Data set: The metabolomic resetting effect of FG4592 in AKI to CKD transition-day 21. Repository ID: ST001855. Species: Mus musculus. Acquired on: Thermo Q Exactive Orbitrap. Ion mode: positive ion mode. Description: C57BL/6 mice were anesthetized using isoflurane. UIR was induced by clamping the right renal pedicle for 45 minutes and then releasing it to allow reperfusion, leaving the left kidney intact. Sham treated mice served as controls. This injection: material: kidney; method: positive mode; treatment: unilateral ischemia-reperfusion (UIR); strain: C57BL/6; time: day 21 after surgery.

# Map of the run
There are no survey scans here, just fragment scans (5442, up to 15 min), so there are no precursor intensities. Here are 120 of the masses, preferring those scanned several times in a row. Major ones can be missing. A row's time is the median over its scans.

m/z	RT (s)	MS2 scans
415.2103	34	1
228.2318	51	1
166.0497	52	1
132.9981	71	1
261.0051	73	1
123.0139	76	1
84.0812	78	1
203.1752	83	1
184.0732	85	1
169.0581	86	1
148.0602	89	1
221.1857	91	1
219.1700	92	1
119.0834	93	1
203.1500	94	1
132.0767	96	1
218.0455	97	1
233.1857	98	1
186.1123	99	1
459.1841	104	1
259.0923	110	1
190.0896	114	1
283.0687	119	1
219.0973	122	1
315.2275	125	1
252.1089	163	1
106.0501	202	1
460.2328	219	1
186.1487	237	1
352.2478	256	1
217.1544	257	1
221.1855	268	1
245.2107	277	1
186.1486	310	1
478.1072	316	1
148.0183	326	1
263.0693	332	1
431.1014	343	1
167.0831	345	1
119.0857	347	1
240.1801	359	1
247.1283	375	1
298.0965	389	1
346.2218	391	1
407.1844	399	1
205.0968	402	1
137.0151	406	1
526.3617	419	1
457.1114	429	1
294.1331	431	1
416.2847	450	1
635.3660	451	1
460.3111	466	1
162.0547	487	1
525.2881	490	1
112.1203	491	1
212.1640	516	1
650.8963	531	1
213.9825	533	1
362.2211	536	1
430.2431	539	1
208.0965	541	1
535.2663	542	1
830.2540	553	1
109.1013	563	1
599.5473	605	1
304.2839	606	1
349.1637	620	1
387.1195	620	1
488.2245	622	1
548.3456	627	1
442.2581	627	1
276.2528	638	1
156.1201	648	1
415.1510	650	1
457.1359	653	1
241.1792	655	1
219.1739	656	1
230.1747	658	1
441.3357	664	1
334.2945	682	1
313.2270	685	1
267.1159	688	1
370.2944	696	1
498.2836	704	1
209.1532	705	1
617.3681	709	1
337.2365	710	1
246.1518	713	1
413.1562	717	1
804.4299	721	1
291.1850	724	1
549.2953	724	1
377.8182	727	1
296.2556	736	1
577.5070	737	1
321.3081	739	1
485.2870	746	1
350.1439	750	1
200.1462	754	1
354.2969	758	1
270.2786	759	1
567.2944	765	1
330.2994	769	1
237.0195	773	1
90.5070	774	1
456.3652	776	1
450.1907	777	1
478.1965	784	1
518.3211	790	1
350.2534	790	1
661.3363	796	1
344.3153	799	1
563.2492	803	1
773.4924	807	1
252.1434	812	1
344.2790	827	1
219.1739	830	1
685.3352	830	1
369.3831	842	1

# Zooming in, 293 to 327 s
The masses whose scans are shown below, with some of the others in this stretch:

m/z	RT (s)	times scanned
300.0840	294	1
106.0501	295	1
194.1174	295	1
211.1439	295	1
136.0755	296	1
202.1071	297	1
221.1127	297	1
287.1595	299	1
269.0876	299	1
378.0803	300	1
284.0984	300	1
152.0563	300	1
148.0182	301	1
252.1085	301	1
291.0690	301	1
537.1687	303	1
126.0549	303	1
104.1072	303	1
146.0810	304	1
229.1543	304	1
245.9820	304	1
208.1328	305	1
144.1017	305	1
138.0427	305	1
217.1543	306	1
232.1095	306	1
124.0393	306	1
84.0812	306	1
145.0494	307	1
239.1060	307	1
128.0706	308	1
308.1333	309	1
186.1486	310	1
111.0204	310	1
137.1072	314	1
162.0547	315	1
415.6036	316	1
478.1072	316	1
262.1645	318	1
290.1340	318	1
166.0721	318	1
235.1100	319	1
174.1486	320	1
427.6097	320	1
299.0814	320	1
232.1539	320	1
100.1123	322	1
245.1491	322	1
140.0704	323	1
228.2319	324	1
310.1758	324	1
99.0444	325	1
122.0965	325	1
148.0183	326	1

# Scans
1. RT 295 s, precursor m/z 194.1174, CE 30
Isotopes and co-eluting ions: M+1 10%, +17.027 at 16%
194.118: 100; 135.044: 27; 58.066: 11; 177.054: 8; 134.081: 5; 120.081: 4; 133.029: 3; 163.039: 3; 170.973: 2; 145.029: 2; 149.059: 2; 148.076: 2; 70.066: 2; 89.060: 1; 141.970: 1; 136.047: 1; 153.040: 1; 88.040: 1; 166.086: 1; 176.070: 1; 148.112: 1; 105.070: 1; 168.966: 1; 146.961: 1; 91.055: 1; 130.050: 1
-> Ion formula C11H16NO2+; adduct and structure open.
Fragment ions:
  58.066 C3H8N+ (C8H8O2 lost)
  70.066 C4H8N+ (C7H8O2 lost)
  88.040 C3H6NO2+ (C8H10 lost)
  120.081 C8H10N+ (C3H6O2 lost)
  135.044 C8H7O2+ (C3H9N lost)
  148.076 C9H10NO+ (C2H6O lost)
  149.059 C9H9O2+ (C2H7N lost)
  166.086 C9H12NO2+ (C2H4 lost)
  194.118 precursor

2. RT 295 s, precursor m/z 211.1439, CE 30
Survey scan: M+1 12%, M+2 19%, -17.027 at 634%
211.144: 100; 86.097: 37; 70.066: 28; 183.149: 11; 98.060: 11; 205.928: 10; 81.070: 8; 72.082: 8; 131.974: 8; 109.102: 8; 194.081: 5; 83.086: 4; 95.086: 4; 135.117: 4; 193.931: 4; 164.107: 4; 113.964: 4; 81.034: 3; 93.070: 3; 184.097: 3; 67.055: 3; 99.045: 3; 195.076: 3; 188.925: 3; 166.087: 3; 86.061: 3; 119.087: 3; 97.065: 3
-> C11H19N2O2+; most likely C11H18N2O2 as [M+H]+. No structure assigned. Class: Carboxylic acids and derivatives.
Fragment ions:
  67.055 C5H7+ (C6H12N2O2 lost)
  70.066 C4H8N+ (C7H11NO2 lost)
  72.082 C4H10N+ (C7H9NO2 lost)
  81.034 C5H5O+ (C6H14N2O lost)
  81.070 C6H9+ (C5H10N2O2 lost)
  83.086 C6H11+ (C5H8N2O2 lost)
  86.061 C4H8NO+ (C7H11NO lost)
  86.097 C5H12N+ (C6H7NO2 lost)
  93.070 C7H9+ (C4H10N2O2 lost)
  95.086 C7H11+ (C4H8N2O2 lost)
  97.065 C6H9O+ (C5H10N2O lost)
  98.060 C5H8NO+ (C6H11NO lost)
  99.045 C5H7O2+ (C6H12N2 lost)
  109.102 C8H13+ (C3H6N2O2 lost)
  119.087 C9H11+ (C2H8N2O2 lost)
  135.117 C10H15+ (CH4N2O2 lost)
  164.107 C10H14NO+ (CH5NO lost)
  166.087 C9H12NO2+ (C2H7N lost)
  183.149 C10H19N2O+ (CO lost)
  211.144 precursor
Possible structures for C11H18N2O2 [M+H]+ (probability):
  Cyclo(proline-leucine), CC(C)CC1NC(=O)C2CCCN2C1=O: 0.46
  none of these: 0.54

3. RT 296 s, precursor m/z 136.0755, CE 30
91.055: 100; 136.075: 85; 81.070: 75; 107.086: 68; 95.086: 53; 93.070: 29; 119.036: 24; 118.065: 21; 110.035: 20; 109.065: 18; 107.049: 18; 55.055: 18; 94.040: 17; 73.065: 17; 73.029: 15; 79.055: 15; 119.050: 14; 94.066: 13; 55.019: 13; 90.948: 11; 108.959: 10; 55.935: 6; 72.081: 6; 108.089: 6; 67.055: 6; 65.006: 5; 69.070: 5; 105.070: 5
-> Ion formula C8H10NO+; adduct and structure open.
Fragment ions:
  55.019 C3H3O+ (C5H7N lost)
  55.055 C4H7+ (C4H3NO lost)
  67.055 C5H7+ (C3H3NO lost)
  69.070 C5H9+ (C3HNO lost)
  79.055 C6H7+ (C2H3NO lost)
  81.070 C6H9+ (C2HNO lost)
  91.055 C7H7+ (CH3NO lost)
  93.070 C7H9+ (HNCO lost)
  94.066 C6H8N+ (C2H2O lost)
  107.049 C7H7O+ (CH3N lost)
  109.065 C7H9O+ (HCN lost)
  118.065 C8H8N+ (H2O lost)
  119.050 C8H7O+ (NH3 lost)
  136.075 precursor

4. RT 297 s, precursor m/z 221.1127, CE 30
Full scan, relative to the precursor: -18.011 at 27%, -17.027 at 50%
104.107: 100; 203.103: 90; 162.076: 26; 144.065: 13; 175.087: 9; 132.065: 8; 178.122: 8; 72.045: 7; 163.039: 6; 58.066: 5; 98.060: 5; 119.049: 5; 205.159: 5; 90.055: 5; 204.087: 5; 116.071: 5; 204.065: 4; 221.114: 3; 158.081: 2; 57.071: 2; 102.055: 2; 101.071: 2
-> C8H17N2O5+; most likely C8H16N2O5 as [M+H]+. No structure assigned.
Fragment ions:
  58.066 C3H8N+ (C5H9NO5 lost)
  72.045 C3H6NO+ (C5H11NO4 lost)
  90.055 C3H8NO2+ (C5H9NO3 lost)
  98.060 C5H8NO+ (C3H9NO4 lost)
  104.107 C5H14NO+ (C3H3NO4 lost)
  116.071 C5H10NO2+ (C3H7NO3 lost)
  132.065 C5H10NO3+ (C3H7NO2 lost)
  144.065 C6H10NO3+ (C2H7NO2 lost)
  162.076 C6H12NO4+ (C2H5NO lost)
  203.103 C8H15N2O4+ (H2O lost)
  204.087 C8H14NO5+ (NH3 lost)
  221.114 precursor
Possible structures for C8H16N2O5 [M+H]+ (probability):
  5-amino-2-(2,3-dihydroxypropylamino)-5-oxopentanoic acid, NC(=O)CCC(NCC(O)CO)C(=O)O: 0.08
  CC(NC(CCC(N)=O)C(=O)O)C(O)O: 0.06
  none of these: 0.86

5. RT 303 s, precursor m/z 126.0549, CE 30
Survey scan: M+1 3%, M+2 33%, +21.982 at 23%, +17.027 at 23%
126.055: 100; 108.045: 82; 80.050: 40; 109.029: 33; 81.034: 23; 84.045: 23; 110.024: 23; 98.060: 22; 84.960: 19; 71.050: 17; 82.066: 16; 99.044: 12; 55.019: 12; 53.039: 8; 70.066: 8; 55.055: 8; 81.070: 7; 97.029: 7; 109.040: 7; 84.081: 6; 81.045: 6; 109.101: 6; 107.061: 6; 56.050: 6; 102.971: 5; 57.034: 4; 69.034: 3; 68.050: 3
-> Ion formula C6H8NO2+; adduct and structure open.
Fragment ions:
  53.039 C4H5+ (C2H3NO2 lost)
  55.019 C3H3O+ (C3H5NO lost)
  55.055 C4H7+ (C2HNO2 lost)
  56.050 C3H6N+ (C3H2O2 lost)
  57.034 C3H5O+ (C3H3NO lost)
  70.066 C4H8N+ (C2O2 lost)
  71.050 C4H7O+ (C2HNO lost)
  80.050 C5H6N+ (CH2O2 lost)
  81.034 C5H5O+ (CH3NO lost)
  82.066 C5H8N+ (CO2 lost)
  84.045 C4H6NO+ (C2H2O lost)
  97.029 C5H5O2+ (CH3N lost)
  98.060 C5H8NO+ (CO lost)
  99.044 C5H7O2+ (HCN lost)
  108.045 C6H6NO+ (H2O lost)
  109.029 C6H5O2+ (NH3 lost)
  110.024 C5H4NO2+ (CH4 lost)
  126.055 precursor

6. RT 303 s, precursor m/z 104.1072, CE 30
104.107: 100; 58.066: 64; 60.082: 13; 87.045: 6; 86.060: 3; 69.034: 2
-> Ion formula C5H14NO+; adduct and structure open. Class: Organonitrogen compounds.
Fragment ions:
  58.066 C3H8N+ (C2H6O lost)
  60.082 C3H10N+ (C2H4O lost)
  104.107 precursor

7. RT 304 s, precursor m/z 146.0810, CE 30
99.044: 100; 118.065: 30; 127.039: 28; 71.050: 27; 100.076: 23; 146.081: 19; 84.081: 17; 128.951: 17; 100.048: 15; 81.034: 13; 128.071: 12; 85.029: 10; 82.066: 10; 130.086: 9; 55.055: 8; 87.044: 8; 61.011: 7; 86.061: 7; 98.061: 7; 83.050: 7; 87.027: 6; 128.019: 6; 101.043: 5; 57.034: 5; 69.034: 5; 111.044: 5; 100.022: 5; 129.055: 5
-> Ion formula C6H12NO3+; adduct and structure open.
Fragment ions:
  55.055 C4H7+ (C2H5NO3 lost)
  57.034 C3H5O+ (C3H7NO2 lost)
  69.034 C4H5O+ (C2H7NO2 lost)
  71.050 C4H7O+ (C2H5NO2 lost)
  81.034 C5H5O+
  82.066 C5H8N+ (CH2O2 + H2O lost)
  83.050 C5H7O+ (CH5NO2 lost)
  84.081 C5H10N+ (CH2O3 lost)
  85.029 C4H5O2+ (C2H7NO lost)
  86.061 C4H8NO+ (C2H4O2 lost)
  87.044 C4H7O2+ (C2H5NO lost)
  98.061 C5H8NO+ (CH4O2 lost)
  99.044 C5H7O2+ (CH5NO lost)
  100.076 C5H10NO+ (CH2O2 lost)
  111.044 C6H7O2+ (H2O + NH3 lost)
  128.071 C6H10NO2+ (H2O lost)
  129.055 C6H9O3+ (NH3 lost)
  146.081 precursor

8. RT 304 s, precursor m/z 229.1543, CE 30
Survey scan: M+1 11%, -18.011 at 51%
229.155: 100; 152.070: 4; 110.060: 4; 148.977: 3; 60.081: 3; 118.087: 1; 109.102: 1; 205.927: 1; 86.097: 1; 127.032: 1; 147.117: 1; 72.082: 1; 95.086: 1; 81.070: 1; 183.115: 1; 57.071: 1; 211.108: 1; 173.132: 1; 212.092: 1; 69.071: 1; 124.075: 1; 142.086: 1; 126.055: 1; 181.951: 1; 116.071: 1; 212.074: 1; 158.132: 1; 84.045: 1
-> Ion formula C11H21N2O3+; adduct and structure open. This ion alone may not settle the call.
Fragment ions:
  57.071 C4H9+ (C7H12N2O3 lost)
  60.081 C3H10N+ (C8H11NO3 lost)
  69.071 C5H9+ (C6H12N2O3 lost)
  72.082 C4H10N+ (C7H11NO3 lost)
  81.070 C6H9+ (C5H12N2O3 lost)
  84.045 C4H6NO+ (C7H15NO2 lost)
  86.097 C5H12N+ (C6H9NO3 lost)
  95.086 C7H11+ (C4H10N2O3 lost)
  109.102 C8H13+ (C3H8N2O3 lost)
  110.060 C6H8NO+ (C5H13NO2 lost)
  116.071 C5H10NO2+ (C6H11NO lost)
  118.087 C5H12NO2+ (C6H9NO lost)
  124.075 C7H10NO+ (C4H11NO2 lost)
  126.055 C6H8NO2+ (C5H13NO lost)
  142.086 C7H12NO2+ (C4H9NO lost)
  152.070 C8H10NO2+
  229.155 precursor

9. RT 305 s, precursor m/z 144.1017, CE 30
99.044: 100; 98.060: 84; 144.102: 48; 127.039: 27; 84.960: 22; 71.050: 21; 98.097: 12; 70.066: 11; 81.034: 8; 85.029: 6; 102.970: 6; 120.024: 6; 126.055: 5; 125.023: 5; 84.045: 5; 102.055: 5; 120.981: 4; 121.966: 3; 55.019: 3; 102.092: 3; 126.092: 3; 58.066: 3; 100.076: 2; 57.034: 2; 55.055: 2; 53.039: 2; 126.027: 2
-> Ion formula C7H14NO2+; adduct and structure open.
Fragment ions:
  70.066 C4H8N+ (C3H6O2 lost)
  71.050 C4H7O+ (C3H7NO lost)
  81.034 C5H5O+
  84.045 C4H6NO+ (C3H8O lost)
  85.029 C4H5O2+ (C3H9N lost)
  98.060 C5H8NO+ (C2H6O lost)
  98.097 C6H12N+ (CH2O2 lost)
  99.044 C5H7O2+ (C2H7N lost)
  102.055 C4H8NO2+ (C3H6 lost)
  144.102 precursor

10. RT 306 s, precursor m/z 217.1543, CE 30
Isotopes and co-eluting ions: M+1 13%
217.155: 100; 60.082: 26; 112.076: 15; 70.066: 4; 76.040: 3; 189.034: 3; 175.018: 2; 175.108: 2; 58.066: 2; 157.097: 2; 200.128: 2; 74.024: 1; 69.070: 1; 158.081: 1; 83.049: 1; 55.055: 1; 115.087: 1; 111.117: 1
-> Ion formula C10H21N2O3+; adduct and structure open. Class: Carboxylic acids and derivatives.
Fragment ions:
  58.066 C3H8N+ (C7H13NO3 lost)
  60.082 C3H10N+ (C7H11NO3 lost)
  69.070 C5H9+ (C5H12N2O3 lost)
  70.066 C4H8N+ (C6H13NO3 lost)
  74.024 C2H4NO2+ (C8H17NO lost)
  76.040 C2H6NO2+ (C8H15NO lost)
  112.076 C6H10NO+ (C4H11NO2 lost)
  157.097 C7H13N2O2+ (C3H8O lost)
  158.081 C7H12NO3+ (C3H9N lost)
  175.108 C7H15N2O3+ (C3H6 lost)
  200.128 C10H18NO3+ (NH3 lost)
  217.155 precursor

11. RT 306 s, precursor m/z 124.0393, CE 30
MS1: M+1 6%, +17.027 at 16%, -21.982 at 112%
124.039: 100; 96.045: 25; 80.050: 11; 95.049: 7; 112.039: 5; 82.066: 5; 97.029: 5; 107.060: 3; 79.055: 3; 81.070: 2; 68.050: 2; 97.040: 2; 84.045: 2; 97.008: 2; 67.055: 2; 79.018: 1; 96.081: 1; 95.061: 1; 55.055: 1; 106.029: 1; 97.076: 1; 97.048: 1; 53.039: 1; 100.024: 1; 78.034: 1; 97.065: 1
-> Ion formula C6H6NO2+; adduct and structure open.
Fragment ions:
  68.050 C4H6N+ (C2O2 lost)
  79.018 C5H3O+ (CH3NO lost)
  80.050 C5H6N+ (CO2 lost)
  96.045 C5H6NO+ (CO lost)
  97.029 C5H5O2+ (HCN lost)
  106.029 C6H4NO+ (H2O lost)
  124.039 precursor

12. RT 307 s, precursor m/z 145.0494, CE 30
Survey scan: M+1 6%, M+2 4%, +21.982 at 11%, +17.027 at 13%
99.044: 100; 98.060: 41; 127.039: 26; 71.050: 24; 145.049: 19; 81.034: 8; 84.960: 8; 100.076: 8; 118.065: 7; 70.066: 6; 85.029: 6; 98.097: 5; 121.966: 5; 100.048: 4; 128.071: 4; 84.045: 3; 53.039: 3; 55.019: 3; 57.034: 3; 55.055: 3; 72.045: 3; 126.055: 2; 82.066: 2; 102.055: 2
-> Ion formula C6H9O4+; adduct and structure open.
Fragment ions:
  71.050 C4H7O+ (C2H2O3 lost)
  81.034 C5H5O+ (CH2O2 + H2O lost)
  85.029 C4H5O2+ (C2H4O2 lost)
  99.044 C5H7O2+ (CH2O2 lost)
  127.039 C6H7O3+ (H2O lost)
  145.049 precursor

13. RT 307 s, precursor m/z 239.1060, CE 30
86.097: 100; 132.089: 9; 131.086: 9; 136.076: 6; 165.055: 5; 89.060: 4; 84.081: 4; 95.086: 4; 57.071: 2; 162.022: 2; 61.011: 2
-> C8H19N2O4S+; most likely C8H18N2O4S as [M+H]+. No structure assigned. Class: Carboxylic acids and derivatives.
Fragment ions:
  84.081 C5H10N+ (C3H9NO4S lost)
  86.097 C5H12N+ (C3H7NO4S lost)
  89.060 C4H9O2+ (C4H10N2O2S lost)
  95.086 C7H11+
  136.076 C8H10NO+

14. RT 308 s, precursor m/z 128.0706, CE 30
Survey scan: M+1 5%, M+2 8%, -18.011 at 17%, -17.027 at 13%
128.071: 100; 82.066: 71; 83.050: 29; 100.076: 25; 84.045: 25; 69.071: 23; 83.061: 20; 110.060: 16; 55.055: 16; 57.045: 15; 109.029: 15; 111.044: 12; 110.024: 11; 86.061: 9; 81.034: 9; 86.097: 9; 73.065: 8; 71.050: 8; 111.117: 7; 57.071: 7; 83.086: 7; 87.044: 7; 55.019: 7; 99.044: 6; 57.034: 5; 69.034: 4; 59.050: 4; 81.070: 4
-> Ion formula C6H10NO2+; adduct and structure open.
Fragment ions:
  55.019 C3H3O+ (C3H7NO lost)
  55.055 C4H7+ (C2H3NO2 lost)
  57.034 C3H5O+ (C3H5NO lost)
  57.071 C4H9+ (C2HNO2 lost)
  69.034 C4H5O+ (C2H5NO lost)
  69.071 C5H9+ (CHNO2 lost)
  71.050 C4H7O+ (C2H3NO lost)
  73.065 C4H9O+ (C2HNO lost)
  81.034 C5H5O+ (CH5NO lost)
  82.066 C5H8N+ (CH2O2 lost)
  83.050 C5H7O+ (CH3NO lost)
  84.045 C4H6NO+ (C2H4O lost)
  86.061 C4H8NO+ (C2H2O lost)
  87.044 C4H7O2+ (C2H3N lost)
  99.044 C5H7O2+ (CH3N lost)
  100.076 C5H10NO+ (CO lost)
  110.060 C6H8NO+ (H2O lost)
  111.044 C6H7O2+ (NH3 lost)
  128.071 precursor

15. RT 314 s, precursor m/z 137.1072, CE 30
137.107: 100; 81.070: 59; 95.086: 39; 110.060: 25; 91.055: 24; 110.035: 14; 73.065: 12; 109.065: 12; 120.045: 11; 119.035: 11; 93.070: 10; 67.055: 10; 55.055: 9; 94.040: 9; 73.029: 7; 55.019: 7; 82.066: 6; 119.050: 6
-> Ion formula C8H13N2+; adduct and structure open.
Fragment ions:
  55.055 C4H7+ (C4H6N2 lost)
  67.055 C5H7+ (C3H6N2 lost)
  81.070 C6H9+ (C2H4N2 lost)
  82.066 C5H8N+ (C3H5N lost)
  91.055 C7H7+ (CH6N2 lost)
  93.070 C7H9+ (CH4N2 lost)
  95.086 C7H11+ (CH2N2 lost)
  137.107 precursor
Possible structures for C8H12N2 [M+H]+ (probability):
  Phenelzine, NNCCc1ccccc1: 0.10
  N,n-dimethyl-1,4-phenylenediamine, CN(C)c1ccc(N)cc1: 0.04
  none of these: 0.86

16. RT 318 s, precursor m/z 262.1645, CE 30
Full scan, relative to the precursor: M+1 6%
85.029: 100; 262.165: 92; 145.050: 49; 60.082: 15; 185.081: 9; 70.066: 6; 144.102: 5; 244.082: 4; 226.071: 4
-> CAR 5:0;O, C12H23NO5, [M+H]+; acylcarnitine by its class-specific fragments.
Fragment ions:
  60.082 C3H10N+
  70.066 C4H8N+ (C8H16O5 lost)
  85.029 C4H5O2+ (C8H19NO3 lost)
  144.102 C7H14NO2+ (C5H10O3 lost)
  145.050 C6H9O4+ (C6H15NO lost)
  185.081 C9H13O4+
  262.165 precursor

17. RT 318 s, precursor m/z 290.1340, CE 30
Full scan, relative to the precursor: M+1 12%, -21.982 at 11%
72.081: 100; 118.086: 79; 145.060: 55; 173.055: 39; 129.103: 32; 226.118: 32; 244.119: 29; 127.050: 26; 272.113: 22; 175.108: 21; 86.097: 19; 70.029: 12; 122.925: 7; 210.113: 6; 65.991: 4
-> C11H20N3O6+; most likely C11H19N3O6 as [M+H]+. No structure assigned.
Fragment ions:
  70.029 C3H4NO+
  72.081 C4H10N+
  86.097 C5H12N+
  118.086 C5H12NO2+ (C6H8N2O4 lost)
  127.050 C5H7N2O2+ (C6H13NO4 lost)
  129.103 C6H13N2O+ (C5H7NO5 lost)
  145.060 C5H9N2O3+ (C6H11NO3 lost)
  173.055 C6H9N2O4+ (C5H11NO2 lost)
  175.108 C7H15N2O3+ (C4H5NO3 lost)
  226.118 C10H16N3O3+ (CH2O2 + H2O lost)
Possible structures for C11H19N3O6 [M+H]+ (probability):
  Asp-Gly-Val, CC(C)C(NC(=O)CNC(=O)C(N)CC(=O)O)C(=O)O: 0.14
  CC(C)C(NC(=O)CNC(=O)CC(N)C(=O)O)C(=O)O (in silico): 0.04
  none of these: 0.82

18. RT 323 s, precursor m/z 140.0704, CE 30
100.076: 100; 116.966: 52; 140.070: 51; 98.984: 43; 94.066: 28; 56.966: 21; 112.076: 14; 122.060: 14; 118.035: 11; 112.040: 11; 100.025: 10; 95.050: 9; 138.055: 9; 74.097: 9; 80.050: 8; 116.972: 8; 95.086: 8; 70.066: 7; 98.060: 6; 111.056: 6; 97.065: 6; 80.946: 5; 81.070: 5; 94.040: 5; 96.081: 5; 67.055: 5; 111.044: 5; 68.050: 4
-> Ion formula C7H10NO2+; adduct and structure open.
Fragment ions:
  67.055 C5H7+ (C2H3NO2 lost)
  68.050 C4H6N+ (C3H4O2 lost)
  70.066 C4H8N+ (C3H2O2 lost)
  80.050 C5H6N+ (C2H4O2 lost)
  81.070 C6H9+ (CHNO2 lost)
  94.066 C6H8N+ (CH2O2 lost)
  95.050 C6H7O+ (CH3NO lost)
  96.081 C6H10N+ (CO2 lost)
  97.065 C6H9O+ (HNCO lost)
  98.060 C5H8NO+ (C2H2O lost)
  111.044 C6H7O2+ (CH3N lost)
  112.040 C5H6NO2+ (C2H4 lost)
  112.076 C6H10NO+ (CO lost)
  122.060 C7H8NO+ (H2O lost)
  140.070 precursor

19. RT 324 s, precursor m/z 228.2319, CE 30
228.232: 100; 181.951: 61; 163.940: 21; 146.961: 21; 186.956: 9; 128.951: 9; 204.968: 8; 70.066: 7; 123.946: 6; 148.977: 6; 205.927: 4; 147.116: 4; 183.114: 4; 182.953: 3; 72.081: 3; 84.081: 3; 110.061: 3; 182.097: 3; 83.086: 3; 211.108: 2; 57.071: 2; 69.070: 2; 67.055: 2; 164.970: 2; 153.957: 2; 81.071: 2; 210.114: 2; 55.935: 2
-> Ion formula probably C14H30NO+. The call may need more than this one scan. The spectrum may be mixed.

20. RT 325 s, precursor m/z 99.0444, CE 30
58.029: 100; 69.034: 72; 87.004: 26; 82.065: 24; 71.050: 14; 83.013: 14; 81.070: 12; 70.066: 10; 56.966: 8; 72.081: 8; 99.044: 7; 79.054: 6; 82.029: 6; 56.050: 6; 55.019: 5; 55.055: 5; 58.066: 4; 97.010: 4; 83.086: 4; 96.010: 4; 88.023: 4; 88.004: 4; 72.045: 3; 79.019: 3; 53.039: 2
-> Mass differences fit CH2O to 69.034. Small ions: 83.013 C4H3O2+, 71.050 C4H7O+, 69.034 C4H5O+. The spectrum may be mixed.

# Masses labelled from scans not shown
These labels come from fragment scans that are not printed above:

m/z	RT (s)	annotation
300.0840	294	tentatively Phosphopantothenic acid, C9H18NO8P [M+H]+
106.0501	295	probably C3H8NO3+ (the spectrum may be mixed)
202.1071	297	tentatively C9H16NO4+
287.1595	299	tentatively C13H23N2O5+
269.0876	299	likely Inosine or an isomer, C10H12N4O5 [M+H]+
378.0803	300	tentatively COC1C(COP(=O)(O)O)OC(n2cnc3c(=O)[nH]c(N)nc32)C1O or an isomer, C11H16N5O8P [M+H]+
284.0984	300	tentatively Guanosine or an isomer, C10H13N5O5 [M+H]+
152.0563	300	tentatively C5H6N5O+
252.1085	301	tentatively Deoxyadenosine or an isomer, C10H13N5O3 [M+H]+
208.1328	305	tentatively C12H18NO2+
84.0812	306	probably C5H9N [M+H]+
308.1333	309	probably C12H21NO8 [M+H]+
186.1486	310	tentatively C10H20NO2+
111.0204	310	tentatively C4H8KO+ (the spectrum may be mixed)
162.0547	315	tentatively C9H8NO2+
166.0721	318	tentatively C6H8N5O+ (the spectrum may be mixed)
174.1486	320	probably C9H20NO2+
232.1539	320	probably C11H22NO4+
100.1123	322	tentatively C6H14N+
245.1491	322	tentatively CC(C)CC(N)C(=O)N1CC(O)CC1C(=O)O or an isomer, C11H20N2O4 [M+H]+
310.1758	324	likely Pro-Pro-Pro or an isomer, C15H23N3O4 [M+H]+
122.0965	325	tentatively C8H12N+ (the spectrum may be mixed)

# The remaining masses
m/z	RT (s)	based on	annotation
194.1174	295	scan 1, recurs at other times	C11H16NO2+ (perhaps background, or a peak's tail)
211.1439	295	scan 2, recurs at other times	probably C11H18N2O2 [M+H]+ (perhaps background, or a peak's tail)
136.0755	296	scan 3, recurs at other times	C8H10NO+ (perhaps background, or a peak's tail)
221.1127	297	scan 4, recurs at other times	probably C8H16N2O5 [M+H]+ (perhaps background, or a peak's tail)
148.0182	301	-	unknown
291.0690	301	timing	probably [M+Na]+ of the molecule that gives 269.0876 (likely Inosine or an isomer)
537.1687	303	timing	probably [2M+H]+ of the molecule that gives 269.0876 (likely Inosine or an isomer)
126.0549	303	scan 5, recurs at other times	C6H8NO2+ (perhaps background, or a peak's tail)
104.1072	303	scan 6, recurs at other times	C5H14NO+ (perhaps background, or a peak's tail)
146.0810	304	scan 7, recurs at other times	C6H12NO3+ (perhaps background, or a peak's tail)
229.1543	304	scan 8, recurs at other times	probably C11H21N2O3+ (perhaps background, or a peak's tail)
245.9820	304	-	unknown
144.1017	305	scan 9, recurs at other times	C7H14NO2+ (perhaps background, or a peak's tail)
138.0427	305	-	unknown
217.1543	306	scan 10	C10H21N2O3+
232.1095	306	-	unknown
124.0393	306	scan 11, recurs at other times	C6H6NO2+ (perhaps background, or a peak's tail)
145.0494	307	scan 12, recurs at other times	C6H9O4+ (perhaps background, or a peak's tail)
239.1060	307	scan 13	probably C8H18N2O4S [M+H]+
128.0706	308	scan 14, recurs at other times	C6H10NO2+ (perhaps background, or a peak's tail)
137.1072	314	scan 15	C8H13N2+
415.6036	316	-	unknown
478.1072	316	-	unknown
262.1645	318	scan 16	CAR 5:0;O, C12H23NO5 [M+H]+
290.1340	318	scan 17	probably C11H19N3O6 [M+H]+
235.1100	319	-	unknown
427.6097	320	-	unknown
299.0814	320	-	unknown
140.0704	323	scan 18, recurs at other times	C7H10NO2+ (perhaps background, or a peak's tail)
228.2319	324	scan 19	tentatively C14H30NO+ (the spectrum may be mixed)
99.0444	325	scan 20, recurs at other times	unknown (perhaps background, or a peak's tail)
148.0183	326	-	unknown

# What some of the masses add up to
- At 299 s, 3 masses probably come from one molecule, likely Inosine or an isomer (C10H12N4O5): 269.0876 [M+H]+, 291.0690 [M+Na]+ and 537.1687 [2M+H]+.